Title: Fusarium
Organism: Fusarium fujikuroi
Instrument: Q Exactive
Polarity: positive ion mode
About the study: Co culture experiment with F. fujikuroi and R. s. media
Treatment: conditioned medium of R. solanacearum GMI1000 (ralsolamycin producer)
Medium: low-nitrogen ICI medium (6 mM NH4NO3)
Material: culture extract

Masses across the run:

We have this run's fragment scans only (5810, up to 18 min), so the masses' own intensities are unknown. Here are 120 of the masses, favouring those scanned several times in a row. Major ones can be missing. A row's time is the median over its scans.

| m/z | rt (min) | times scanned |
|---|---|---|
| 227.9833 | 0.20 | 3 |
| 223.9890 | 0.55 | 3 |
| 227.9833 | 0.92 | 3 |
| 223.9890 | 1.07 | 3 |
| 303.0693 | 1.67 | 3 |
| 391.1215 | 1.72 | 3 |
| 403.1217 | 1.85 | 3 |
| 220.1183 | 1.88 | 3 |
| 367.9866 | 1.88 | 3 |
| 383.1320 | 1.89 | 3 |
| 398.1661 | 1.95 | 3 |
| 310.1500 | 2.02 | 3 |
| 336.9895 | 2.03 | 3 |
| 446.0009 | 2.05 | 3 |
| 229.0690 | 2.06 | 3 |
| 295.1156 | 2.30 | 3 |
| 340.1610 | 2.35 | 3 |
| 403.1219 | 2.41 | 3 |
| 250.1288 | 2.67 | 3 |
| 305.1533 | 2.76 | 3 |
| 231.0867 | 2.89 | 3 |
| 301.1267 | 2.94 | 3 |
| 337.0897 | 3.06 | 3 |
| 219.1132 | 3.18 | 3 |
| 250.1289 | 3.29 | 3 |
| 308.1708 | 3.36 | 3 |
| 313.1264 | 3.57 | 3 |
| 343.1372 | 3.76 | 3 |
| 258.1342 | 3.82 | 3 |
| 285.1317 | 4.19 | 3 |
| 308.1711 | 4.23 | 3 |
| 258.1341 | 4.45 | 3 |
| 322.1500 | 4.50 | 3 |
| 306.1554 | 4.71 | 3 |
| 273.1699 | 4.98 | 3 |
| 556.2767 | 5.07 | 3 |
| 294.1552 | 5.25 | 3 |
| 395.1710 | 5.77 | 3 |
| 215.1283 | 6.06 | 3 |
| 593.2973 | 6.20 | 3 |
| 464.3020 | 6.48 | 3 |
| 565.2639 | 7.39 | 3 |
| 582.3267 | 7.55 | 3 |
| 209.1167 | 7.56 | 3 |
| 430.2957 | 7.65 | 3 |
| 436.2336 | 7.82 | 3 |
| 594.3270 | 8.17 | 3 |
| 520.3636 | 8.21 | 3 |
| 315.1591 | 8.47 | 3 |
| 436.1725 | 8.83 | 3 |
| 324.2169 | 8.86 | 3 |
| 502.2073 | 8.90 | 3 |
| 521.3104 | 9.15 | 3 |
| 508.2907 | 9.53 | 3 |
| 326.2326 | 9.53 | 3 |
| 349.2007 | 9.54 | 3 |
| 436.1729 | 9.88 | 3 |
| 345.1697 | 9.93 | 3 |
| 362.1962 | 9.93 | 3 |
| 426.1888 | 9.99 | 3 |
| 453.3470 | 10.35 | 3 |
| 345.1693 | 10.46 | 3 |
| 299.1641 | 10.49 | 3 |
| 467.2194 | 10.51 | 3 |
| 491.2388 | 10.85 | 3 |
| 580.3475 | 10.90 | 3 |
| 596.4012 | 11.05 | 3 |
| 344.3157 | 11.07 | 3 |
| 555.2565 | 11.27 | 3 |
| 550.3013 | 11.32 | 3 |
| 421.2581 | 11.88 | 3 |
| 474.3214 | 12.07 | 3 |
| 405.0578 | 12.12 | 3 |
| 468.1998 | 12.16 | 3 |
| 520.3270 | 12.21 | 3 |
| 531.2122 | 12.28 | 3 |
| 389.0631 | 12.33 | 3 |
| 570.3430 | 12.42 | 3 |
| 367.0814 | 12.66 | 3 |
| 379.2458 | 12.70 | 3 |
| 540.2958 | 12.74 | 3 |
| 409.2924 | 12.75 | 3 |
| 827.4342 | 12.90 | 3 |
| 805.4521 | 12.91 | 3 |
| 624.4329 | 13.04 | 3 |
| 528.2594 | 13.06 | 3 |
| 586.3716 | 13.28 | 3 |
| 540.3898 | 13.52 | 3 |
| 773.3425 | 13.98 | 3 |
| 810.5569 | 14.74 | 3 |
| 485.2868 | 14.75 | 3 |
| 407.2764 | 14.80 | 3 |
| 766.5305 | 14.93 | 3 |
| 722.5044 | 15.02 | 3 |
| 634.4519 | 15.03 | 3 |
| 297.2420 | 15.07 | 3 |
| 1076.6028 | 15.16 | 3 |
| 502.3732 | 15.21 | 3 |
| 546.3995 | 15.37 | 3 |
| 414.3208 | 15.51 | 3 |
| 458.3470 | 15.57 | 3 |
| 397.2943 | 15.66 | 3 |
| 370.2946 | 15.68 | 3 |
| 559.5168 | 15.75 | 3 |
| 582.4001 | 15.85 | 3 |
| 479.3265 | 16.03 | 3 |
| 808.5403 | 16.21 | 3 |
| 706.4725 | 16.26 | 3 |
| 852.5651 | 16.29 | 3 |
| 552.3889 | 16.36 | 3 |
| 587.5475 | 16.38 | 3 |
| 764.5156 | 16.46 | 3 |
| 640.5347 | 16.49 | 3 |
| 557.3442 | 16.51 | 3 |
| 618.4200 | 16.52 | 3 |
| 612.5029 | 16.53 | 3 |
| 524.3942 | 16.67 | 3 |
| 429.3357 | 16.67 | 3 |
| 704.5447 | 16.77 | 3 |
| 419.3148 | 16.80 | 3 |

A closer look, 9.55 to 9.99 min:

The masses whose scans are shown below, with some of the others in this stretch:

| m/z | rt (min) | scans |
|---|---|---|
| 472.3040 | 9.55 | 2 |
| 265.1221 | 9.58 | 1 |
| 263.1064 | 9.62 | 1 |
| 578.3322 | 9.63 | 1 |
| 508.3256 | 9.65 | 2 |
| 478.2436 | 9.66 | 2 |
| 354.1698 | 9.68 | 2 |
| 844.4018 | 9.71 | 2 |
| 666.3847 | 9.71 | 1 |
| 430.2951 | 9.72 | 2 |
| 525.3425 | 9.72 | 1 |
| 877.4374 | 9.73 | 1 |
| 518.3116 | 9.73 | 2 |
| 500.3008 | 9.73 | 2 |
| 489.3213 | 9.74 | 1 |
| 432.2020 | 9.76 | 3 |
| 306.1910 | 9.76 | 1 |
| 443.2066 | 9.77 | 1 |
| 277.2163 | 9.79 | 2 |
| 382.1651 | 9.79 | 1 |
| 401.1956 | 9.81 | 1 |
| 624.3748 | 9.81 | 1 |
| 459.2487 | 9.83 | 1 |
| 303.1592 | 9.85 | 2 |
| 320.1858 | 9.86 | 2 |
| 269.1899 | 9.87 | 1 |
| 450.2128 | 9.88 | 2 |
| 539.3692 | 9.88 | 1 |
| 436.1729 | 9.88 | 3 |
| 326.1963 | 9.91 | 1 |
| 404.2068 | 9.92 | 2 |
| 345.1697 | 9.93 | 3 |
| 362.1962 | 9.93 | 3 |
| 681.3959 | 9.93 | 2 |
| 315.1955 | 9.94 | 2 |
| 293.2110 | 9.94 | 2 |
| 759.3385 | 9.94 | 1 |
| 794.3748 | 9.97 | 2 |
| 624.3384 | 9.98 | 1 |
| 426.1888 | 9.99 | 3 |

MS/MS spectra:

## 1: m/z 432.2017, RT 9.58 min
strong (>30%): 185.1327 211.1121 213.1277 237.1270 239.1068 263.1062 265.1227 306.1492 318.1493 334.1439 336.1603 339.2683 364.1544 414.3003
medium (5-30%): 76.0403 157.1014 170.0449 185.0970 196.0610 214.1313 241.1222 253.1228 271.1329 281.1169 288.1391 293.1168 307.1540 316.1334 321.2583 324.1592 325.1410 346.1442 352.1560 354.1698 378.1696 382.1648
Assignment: Reads as calcium adduct ion (CaC17H34N3O7+). (p = 0.72)

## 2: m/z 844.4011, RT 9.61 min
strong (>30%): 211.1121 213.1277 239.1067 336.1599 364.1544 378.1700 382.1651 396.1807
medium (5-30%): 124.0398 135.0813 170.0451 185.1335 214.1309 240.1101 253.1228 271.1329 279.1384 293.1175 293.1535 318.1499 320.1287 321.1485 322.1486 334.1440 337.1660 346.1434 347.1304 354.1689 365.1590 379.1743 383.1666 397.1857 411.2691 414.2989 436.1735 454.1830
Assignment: Low-mass fragments fit 124.0398 C6H6NO2+. No confident formula. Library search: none.

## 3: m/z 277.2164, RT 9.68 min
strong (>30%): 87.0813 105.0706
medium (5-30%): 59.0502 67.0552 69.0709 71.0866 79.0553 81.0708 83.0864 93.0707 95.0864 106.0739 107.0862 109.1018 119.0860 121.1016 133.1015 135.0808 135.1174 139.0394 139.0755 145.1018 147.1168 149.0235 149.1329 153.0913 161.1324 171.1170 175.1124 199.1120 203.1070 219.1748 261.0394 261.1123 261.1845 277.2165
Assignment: Composition C18H29O2+; not identified further. Possibly formed in the source. (p = 1.00).
Peaks:
  m/z 59.0502 C3H7O+
  m/z 67.0552 C5H7+
  m/z 69.0709 C5H9+
  m/z 71.0866 C5H11+
  m/z 79.0553 C6H7+
  m/z 81.0708 C6H9+
  m/z 83.0864 C6H11+
  m/z 87.0813 C5H11O+
  m/z 93.0707 C7H9+
  m/z 95.0864 C7H11+
  m/z 105.0706 C8H9+
  m/z 107.0862 C8H11+
  m/z 109.1018 C8H13+
  m/z 119.0860 C9H11+
  m/z 121.1016 C9H13+
  m/z 133.1015 C10H13+
  m/z 135.1174 C10H15+
  m/z 139.0755 C8H11O2+
  m/z 145.1018 C11H13+
  m/z 147.1168 C11H15+
  m/z 149.1329 C11H17+
  m/z 153.0913 C9H13O2+
  m/z 161.1324 C12H17+
  m/z 175.1124 C12H15O+
  m/z 219.1748 C15H23O+ (C3H6O lost)
  m/z 261.1845 C17H25O2+ (CH4 lost)
  m/z 277.2165 C18H29O2+ (precursor)

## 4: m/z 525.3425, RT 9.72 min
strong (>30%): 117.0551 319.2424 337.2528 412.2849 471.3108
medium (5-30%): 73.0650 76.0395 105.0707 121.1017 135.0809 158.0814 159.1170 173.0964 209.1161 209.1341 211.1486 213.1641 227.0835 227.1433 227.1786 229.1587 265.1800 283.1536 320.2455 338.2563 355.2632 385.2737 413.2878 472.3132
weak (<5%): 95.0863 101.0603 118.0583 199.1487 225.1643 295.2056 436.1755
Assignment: Composition C29H49O8+; not identified further. This ion alone may not settle the call. (p = 0.94).
Peaks:
  m/z 73.0650 C4H9O+
  m/z 95.0863 C7H11+
  m/z 101.0603 C5H9O2+
  m/z 105.0707 C8H9+
  m/z 117.0551 C5H9O3+
  m/z 121.1017 C9H13+
  m/z 159.1170 C12H15+
  m/z 173.0964 C12H13O+
  m/z 199.1487 C15H19+
  m/z 209.1341 C16H17+
  m/z 211.1486 C16H19+
  m/z 213.1641 C16H21+
  m/z 225.1643 C17H21+
  m/z 227.1433 C16H19O+
  m/z 229.1587 C16H21O+
  m/z 265.1800 C16H25O3+
  m/z 283.1536 C15H23O5+
  m/z 412.2849 C23H40O6+•
  m/z 471.3108 C29H43O5+ (3 H2O lost)

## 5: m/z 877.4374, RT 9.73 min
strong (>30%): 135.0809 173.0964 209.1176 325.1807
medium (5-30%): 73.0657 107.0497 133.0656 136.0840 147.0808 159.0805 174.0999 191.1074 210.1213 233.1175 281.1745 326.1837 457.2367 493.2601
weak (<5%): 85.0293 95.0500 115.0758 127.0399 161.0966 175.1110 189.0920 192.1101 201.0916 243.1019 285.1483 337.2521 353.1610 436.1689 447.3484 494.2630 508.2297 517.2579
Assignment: Low-mass fragments fit 107.0497 C7H7O+, 73.0657 C4H9O+. No confident formula. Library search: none.

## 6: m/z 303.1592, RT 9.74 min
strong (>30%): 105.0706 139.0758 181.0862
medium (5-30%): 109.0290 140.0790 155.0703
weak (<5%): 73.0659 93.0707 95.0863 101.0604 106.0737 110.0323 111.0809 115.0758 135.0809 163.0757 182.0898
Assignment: Tentative composition C18H23O4+. (p = 0.75).
Peaks:
  m/z 101.0604 C5H9O2+
  m/z 105.0706 C8H9+
  m/z 109.0290 C6H5O2+
  m/z 115.0758 C6H11O2+
  m/z 139.0758 C8H11O2+
  m/z 155.0703 C8H11O3+
  m/z 181.0862 C10H13O3+

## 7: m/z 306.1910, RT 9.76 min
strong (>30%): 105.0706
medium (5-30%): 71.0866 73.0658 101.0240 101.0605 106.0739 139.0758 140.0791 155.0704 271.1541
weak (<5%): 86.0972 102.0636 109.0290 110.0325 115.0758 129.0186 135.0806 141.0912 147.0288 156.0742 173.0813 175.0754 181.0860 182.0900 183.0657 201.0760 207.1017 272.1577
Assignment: Ion C14H28NO6+, likely [M+NH4]+ of C14H24O6; structure open. (p = 0.98).
Peaks:
  m/z 71.0866 C5H11+
  m/z 73.0658 C4H9O+
  m/z 101.0240 C4H5O3+
  m/z 101.0605 C5H9O2+
  m/z 105.0706 C8H9+
  m/z 139.0758 C8H11O2+
  m/z 155.0704 C8H11O3+
  m/z 271.1541 C14H23O5+ (H2O + NH3 lost)

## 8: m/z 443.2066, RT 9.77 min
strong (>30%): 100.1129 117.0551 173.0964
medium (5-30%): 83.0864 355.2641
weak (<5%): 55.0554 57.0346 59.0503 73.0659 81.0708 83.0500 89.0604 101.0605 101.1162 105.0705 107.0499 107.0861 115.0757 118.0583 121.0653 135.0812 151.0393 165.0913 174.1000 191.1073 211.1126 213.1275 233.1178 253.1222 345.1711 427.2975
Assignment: Low-mass fragments fit 117.0551 C5H9O3+, 100.1129 C6H14N+, 83.0864 C6H11+. No confident formula. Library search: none.

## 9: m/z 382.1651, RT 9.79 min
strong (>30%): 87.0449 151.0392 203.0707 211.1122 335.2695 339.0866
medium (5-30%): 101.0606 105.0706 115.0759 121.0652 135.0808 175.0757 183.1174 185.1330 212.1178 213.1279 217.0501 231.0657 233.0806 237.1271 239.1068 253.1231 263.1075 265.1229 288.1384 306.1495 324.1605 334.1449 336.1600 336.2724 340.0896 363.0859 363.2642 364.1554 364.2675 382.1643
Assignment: Composition C22H24NO5+; not identified further. A better scan would help confirm this. (p = 0.98).
Peaks:
  m/z 87.0449 C4H7O2+
  m/z 101.0606 C5H9O2+
  m/z 105.0706 C8H9+
  m/z 115.0759 C6H11O2+
  m/z 151.0392 C8H7O3+
  m/z 175.0757 C11H11O2+
  m/z 183.1174 C14H15+
  m/z 185.1330 C14H17+
  m/z 203.0707 C12H11O3+
  m/z 211.1122 C15H15O+
  m/z 213.1279 C15H17O+
  m/z 217.0501 C12H9O4+
  m/z 231.0657 C13H11O4+
  m/z 233.0806 C13H13O4+
  m/z 237.1271 C17H17O+
  m/z 239.1068 C16H15O2+
  m/z 253.1231 C17H17O2+
  m/z 263.1075 C18H15O2+
  m/z 265.1229 C18H17O2+
  m/z 288.1384 C20H18NO+ (C2H6O4 lost)
  m/z 306.1495 C20H20NO2+ (C2H4O3 lost)
  m/z 324.1605 C20H22NO3+ (C2H2O2 lost)
  m/z 334.1449 C21H20NO3+ (CH4O2 lost)
  m/z 336.1600 C21H22NO3+ (CH2O2 lost)
  m/z 364.1554 C22H22NO4+ (H2O lost)
  m/z 382.1643 C22H24NO5+ (precursor)

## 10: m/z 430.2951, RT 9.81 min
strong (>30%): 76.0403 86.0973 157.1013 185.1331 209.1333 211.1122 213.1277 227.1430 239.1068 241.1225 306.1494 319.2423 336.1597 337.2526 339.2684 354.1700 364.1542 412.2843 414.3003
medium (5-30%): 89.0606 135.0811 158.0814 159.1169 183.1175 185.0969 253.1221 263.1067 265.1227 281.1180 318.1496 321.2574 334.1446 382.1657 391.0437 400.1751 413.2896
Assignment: Tentative composition C26H40NO4+. (p = 0.86).
Peaks:
  m/z 76.0403 C2H6NO2+
  m/z 86.0973 C5H12N+
  m/z 157.1013 C12H13+
  m/z 158.0814 C7H12NO3+
  m/z 159.1169 C12H15+
  m/z 183.1175 C14H15+
  m/z 185.0969 C13H13O+
  m/z 185.1331 C14H17+
  m/z 209.1333 C16H17+
  m/z 211.1122 C15H15O+
  m/z 213.1277 C15H17O+
  m/z 227.1430 C16H19O+
  m/z 241.1225 C16H17O2+
  m/z 319.2423 C24H31+
  m/z 321.2574 C24H33+
  m/z 337.2526 C24H33O+ (C2H7NO3 lost)
  m/z 339.2684 C24H35O+ (C2H5NO3 lost)
  m/z 412.2843 C26H38NO3+ (H2O lost)

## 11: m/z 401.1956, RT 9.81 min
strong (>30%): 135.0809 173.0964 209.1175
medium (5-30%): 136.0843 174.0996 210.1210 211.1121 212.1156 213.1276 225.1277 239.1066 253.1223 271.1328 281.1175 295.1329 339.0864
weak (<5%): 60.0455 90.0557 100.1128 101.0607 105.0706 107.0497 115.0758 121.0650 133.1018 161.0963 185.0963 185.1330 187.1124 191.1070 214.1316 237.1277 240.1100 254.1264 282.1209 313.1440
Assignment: Tentatively CC(=O)OCC(O)COc1ccc(C(C)(C)c2ccc(OCC3CO3)cc2)cc1 or a related isomer (C23H28O6, [M+H]+). (p = 0.50). Class: Benzene and substituted derivatives.
Peaks:
  m/z 101.0607 C5H9O2+
  m/z 105.0706 C8H9+
  m/z 115.0758 C6H11O2+
  m/z 173.0964 C12H13O+
  m/z 187.1124 C13H15O+
  m/z 209.1175 C12H17O3+
  m/z 211.1121 C15H15O+
  m/z 213.1276 C15H17O+
  m/z 225.1277 C16H17O+
  m/z 239.1066 C16H15O2+
  m/z 253.1223 C17H17O2+
  m/z 271.1328 C17H19O3+
  m/z 281.1175 C18H17O3+
  m/z 295.1329 C19H19O3+

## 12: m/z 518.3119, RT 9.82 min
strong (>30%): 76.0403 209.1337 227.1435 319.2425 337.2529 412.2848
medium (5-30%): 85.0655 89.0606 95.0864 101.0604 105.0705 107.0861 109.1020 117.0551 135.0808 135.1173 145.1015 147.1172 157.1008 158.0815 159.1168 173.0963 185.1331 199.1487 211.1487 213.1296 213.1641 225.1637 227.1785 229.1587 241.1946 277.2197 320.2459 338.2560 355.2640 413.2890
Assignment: Formula candidates: C29H44NO7+, score 0.76. If C29H44NO7+: peaks explained: 412.2848 C26H38NO3+, 355.2640 C24H35O2+, 337.2529 C24H33O+, 319.2425 C24H31+, 241.1946 C18H25+, 229.1587 C16H21O+, 227.1435 C16H19O+, 225.1637 C17H21+, 213.1641 C16H21+, 211.1487 C16H19+, 209.1337 C16H17+, 199.1487 C15H19+, 185.1331 C14H17+, 173.0963 C12H13O+, 159.1168 C12H15+, 158.0815 C7H12NO3+, 157.1008 C12H13+, 147.1172 C11H15+, 145.1015 C11H13+, 135.1173 C10H15+, 117.0551 C5H9O3+, 109.1020 C8H13+, 107.0861 C8H11+, 105.0705 C8H9+, 101.0604 C5H9O2+, 95.0864 C7H11+, 85.0655 C5H9O+. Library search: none.

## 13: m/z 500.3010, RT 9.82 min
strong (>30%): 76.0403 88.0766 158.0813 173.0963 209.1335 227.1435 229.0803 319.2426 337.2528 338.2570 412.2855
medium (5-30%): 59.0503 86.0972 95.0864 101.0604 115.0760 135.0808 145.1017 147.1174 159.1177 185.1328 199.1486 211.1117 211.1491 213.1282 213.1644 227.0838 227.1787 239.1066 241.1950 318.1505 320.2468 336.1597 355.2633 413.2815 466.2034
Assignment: Low-mass fragments fit 159.1177 C12H15+, 147.1174 C11H15+, 145.1017 C11H13+, 115.0760 C6H11O2+, 101.0604 C5H9O2+, 95.0864 C7H11+, 88.0766 C4H10NO+, 86.0972 C5H12N+, 76.0403 C2H6NO2+. Often a marker: 86.0972 (leucine or isoleucine immonium); isomers are possible. No confident formula. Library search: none.

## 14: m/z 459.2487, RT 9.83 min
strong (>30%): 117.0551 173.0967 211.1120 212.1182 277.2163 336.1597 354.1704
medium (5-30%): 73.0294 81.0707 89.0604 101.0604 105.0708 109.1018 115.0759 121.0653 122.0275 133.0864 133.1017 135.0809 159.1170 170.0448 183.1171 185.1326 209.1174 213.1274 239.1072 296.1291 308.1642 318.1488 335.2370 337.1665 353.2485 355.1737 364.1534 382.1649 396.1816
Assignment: Ion C25H35N2O6+, likely [M+NH4]+ of C25H31NO6; structure open. (p = 0.77).
Peaks:
  m/z 73.0294 C3H5O2+
  m/z 81.0707 C6H9+
  m/z 101.0604 C5H9O2+
  m/z 105.0708 C8H9+
  m/z 109.1018 C8H13+
  m/z 115.0759 C6H11O2+
  m/z 117.0551 C5H9O3+
  m/z 133.1017 C10H13+
  m/z 159.1170 C12H15+
  m/z 170.0448 C7H8NO4+
  m/z 173.0967 C12H13O+
  m/z 183.1171 C14H15+
  m/z 185.1326 C14H17+
  m/z 209.1174 C12H17O3+
  m/z 211.1120 C15H15O+
  m/z 213.1274 C15H17O+
  m/z 239.1072 C16H15O2+
  m/z 277.2163 C18H29O2+
  m/z 296.1291 C18H18NO3+
  m/z 308.1642 C20H22NO2+
  m/z 318.1488 C18H22O5+•
  m/z 335.2370 C24H31O+
  m/z 336.1597 C18H24O6+•
  m/z 337.1665 C18H25O6+
  m/z 353.2485 C24H33O2+
  m/z 354.1704 C21H24NO4+
  m/z 382.1649 C22H24NO5+
  m/z 396.1816 C23H26NO5+

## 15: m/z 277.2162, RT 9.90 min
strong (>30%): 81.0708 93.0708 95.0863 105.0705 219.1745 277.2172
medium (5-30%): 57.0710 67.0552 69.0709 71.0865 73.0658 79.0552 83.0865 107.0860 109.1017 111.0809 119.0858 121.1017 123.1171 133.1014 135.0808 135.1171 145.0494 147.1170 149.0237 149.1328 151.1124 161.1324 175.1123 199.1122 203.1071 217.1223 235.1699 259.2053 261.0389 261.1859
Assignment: Composition C18H29O2+; not identified further. (p = 1.00).
Peaks:
  m/z 57.0710 C4H9+
  m/z 67.0552 C5H7+
  m/z 69.0709 C5H9+
  m/z 71.0865 C5H11+
  m/z 73.0658 C4H9O+
  m/z 79.0552 C6H7+
  m/z 81.0708 C6H9+
  m/z 83.0865 C6H11+
  m/z 93.0708 C7H9+
  m/z 95.0863 C7H11+
  m/z 105.0705 C8H9+
  m/z 107.0860 C8H11+
  m/z 109.1017 C8H13+
  m/z 111.0809 C7H11O+
  m/z 119.0858 C9H11+
  m/z 121.1017 C9H13+
  m/z 123.1171 C9H15+
  m/z 133.1014 C10H13+
  m/z 135.1171 C10H15+
  m/z 147.1170 C11H15+
  m/z 149.1328 C11H17+
  m/z 151.1124 C10H15O+
  m/z 161.1324 C12H17+
  m/z 175.1123 C12H15O+
  m/z 219.1745 C15H23O+ (C3H6O lost)
  m/z 235.1699 C15H23O2+ (C3H6 lost)
  m/z 259.2053 C18H27O+ (H2O lost)
  m/z 261.1859 C17H25O2+ (CH4 lost)
  m/z 277.2172 C18H29O2+ (precursor)

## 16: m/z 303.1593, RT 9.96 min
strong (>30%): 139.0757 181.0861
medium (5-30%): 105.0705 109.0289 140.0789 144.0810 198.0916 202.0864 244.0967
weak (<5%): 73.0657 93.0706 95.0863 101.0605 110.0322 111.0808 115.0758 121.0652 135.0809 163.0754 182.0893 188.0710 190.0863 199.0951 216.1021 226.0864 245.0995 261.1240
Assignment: Ion C18H23O4+, likely [M+H]+ of C18H22O4; structure open. (p = 0.74).
Peaks:
  m/z 105.0705 C8H9+
  m/z 109.0289 C6H5O2+
  m/z 139.0757 C8H11O2+
  m/z 181.0861 C10H13O3+

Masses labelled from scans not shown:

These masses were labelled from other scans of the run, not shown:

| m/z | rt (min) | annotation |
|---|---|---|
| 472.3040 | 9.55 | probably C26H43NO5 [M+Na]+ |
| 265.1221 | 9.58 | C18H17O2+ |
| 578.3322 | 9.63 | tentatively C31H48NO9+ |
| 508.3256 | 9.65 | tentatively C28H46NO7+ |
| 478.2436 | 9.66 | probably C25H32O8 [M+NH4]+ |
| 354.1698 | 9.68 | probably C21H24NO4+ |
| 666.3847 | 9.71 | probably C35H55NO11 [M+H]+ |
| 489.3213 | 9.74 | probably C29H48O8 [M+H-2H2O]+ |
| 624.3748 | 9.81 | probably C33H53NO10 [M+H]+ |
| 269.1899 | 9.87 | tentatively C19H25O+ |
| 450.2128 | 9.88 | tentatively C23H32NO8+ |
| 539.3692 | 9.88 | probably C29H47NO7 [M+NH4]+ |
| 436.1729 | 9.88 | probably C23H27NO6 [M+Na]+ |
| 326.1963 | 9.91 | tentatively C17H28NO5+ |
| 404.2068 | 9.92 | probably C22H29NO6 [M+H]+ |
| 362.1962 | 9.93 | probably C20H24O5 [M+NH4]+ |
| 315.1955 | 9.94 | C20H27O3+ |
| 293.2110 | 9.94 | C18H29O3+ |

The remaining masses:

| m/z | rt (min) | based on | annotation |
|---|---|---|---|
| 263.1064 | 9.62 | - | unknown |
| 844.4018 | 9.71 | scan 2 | unknown |
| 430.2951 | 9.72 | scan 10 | tentatively C26H40NO4+ |
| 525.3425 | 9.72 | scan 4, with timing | probably [M+H]+ of the molecule that gives 489.3213 (C29H48O8) |
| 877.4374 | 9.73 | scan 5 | unknown |
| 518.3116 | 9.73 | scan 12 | unknown |
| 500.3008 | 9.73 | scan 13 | unknown |
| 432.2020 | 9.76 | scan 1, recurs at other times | probably a calcium adduct ion (perhaps background, or a peak's tail) |
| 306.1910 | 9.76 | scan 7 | probably C14H24O6 [M+NH4]+ |
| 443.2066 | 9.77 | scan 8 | unknown |
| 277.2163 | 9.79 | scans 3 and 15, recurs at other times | C18H29O2+ (perhaps background, or a peak's tail) |
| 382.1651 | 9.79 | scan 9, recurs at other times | probably C22H24NO5+ (perhaps background, or a peak's tail) |
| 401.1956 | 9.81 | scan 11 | tentatively CC(=O)OCC(O)COc1ccc(C(C)(C)c2ccc(OCC3CO3)cc2)cc1 or an isomer, C23H28O6 [M+H]+ |
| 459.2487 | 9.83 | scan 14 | probably C25H31NO6 [M+NH4]+ |
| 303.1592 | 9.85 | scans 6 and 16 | probably C18H22O4 [M+H]+ |
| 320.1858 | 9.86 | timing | probably [M+NH4]+ of the molecule that gives 303.1592 (C18H22O4) |
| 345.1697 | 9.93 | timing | probably [M+H]+ of the molecule that gives 362.1962 (C20H24O5) |
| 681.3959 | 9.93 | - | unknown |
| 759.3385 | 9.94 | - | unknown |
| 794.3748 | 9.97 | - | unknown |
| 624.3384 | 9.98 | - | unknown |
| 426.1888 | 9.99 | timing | probably [M+Na]+ of the molecule that gives 404.2068 (C22H29NO6) |

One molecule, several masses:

- At 9.74 min, 2 masses probably come from one molecule, C29H48O8: 489.3213 [M+H-2H2O]+ and 525.3425 [M+H]+.
- At 9.85 min, 2 masses probably come from one molecule, C18H22O4: 303.1592 [M+H]+ and 320.1858 [M+NH4]+.
- At 9.92 min, 2 masses probably come from one molecule, C22H29NO6: 404.2068 [M+H]+ and 426.1888 [M+Na]+.
- At 9.93 min, 2 masses probably come from one molecule, C20H24O5: 362.1962 [M+NH4]+ and 345.1697 [M+H]+.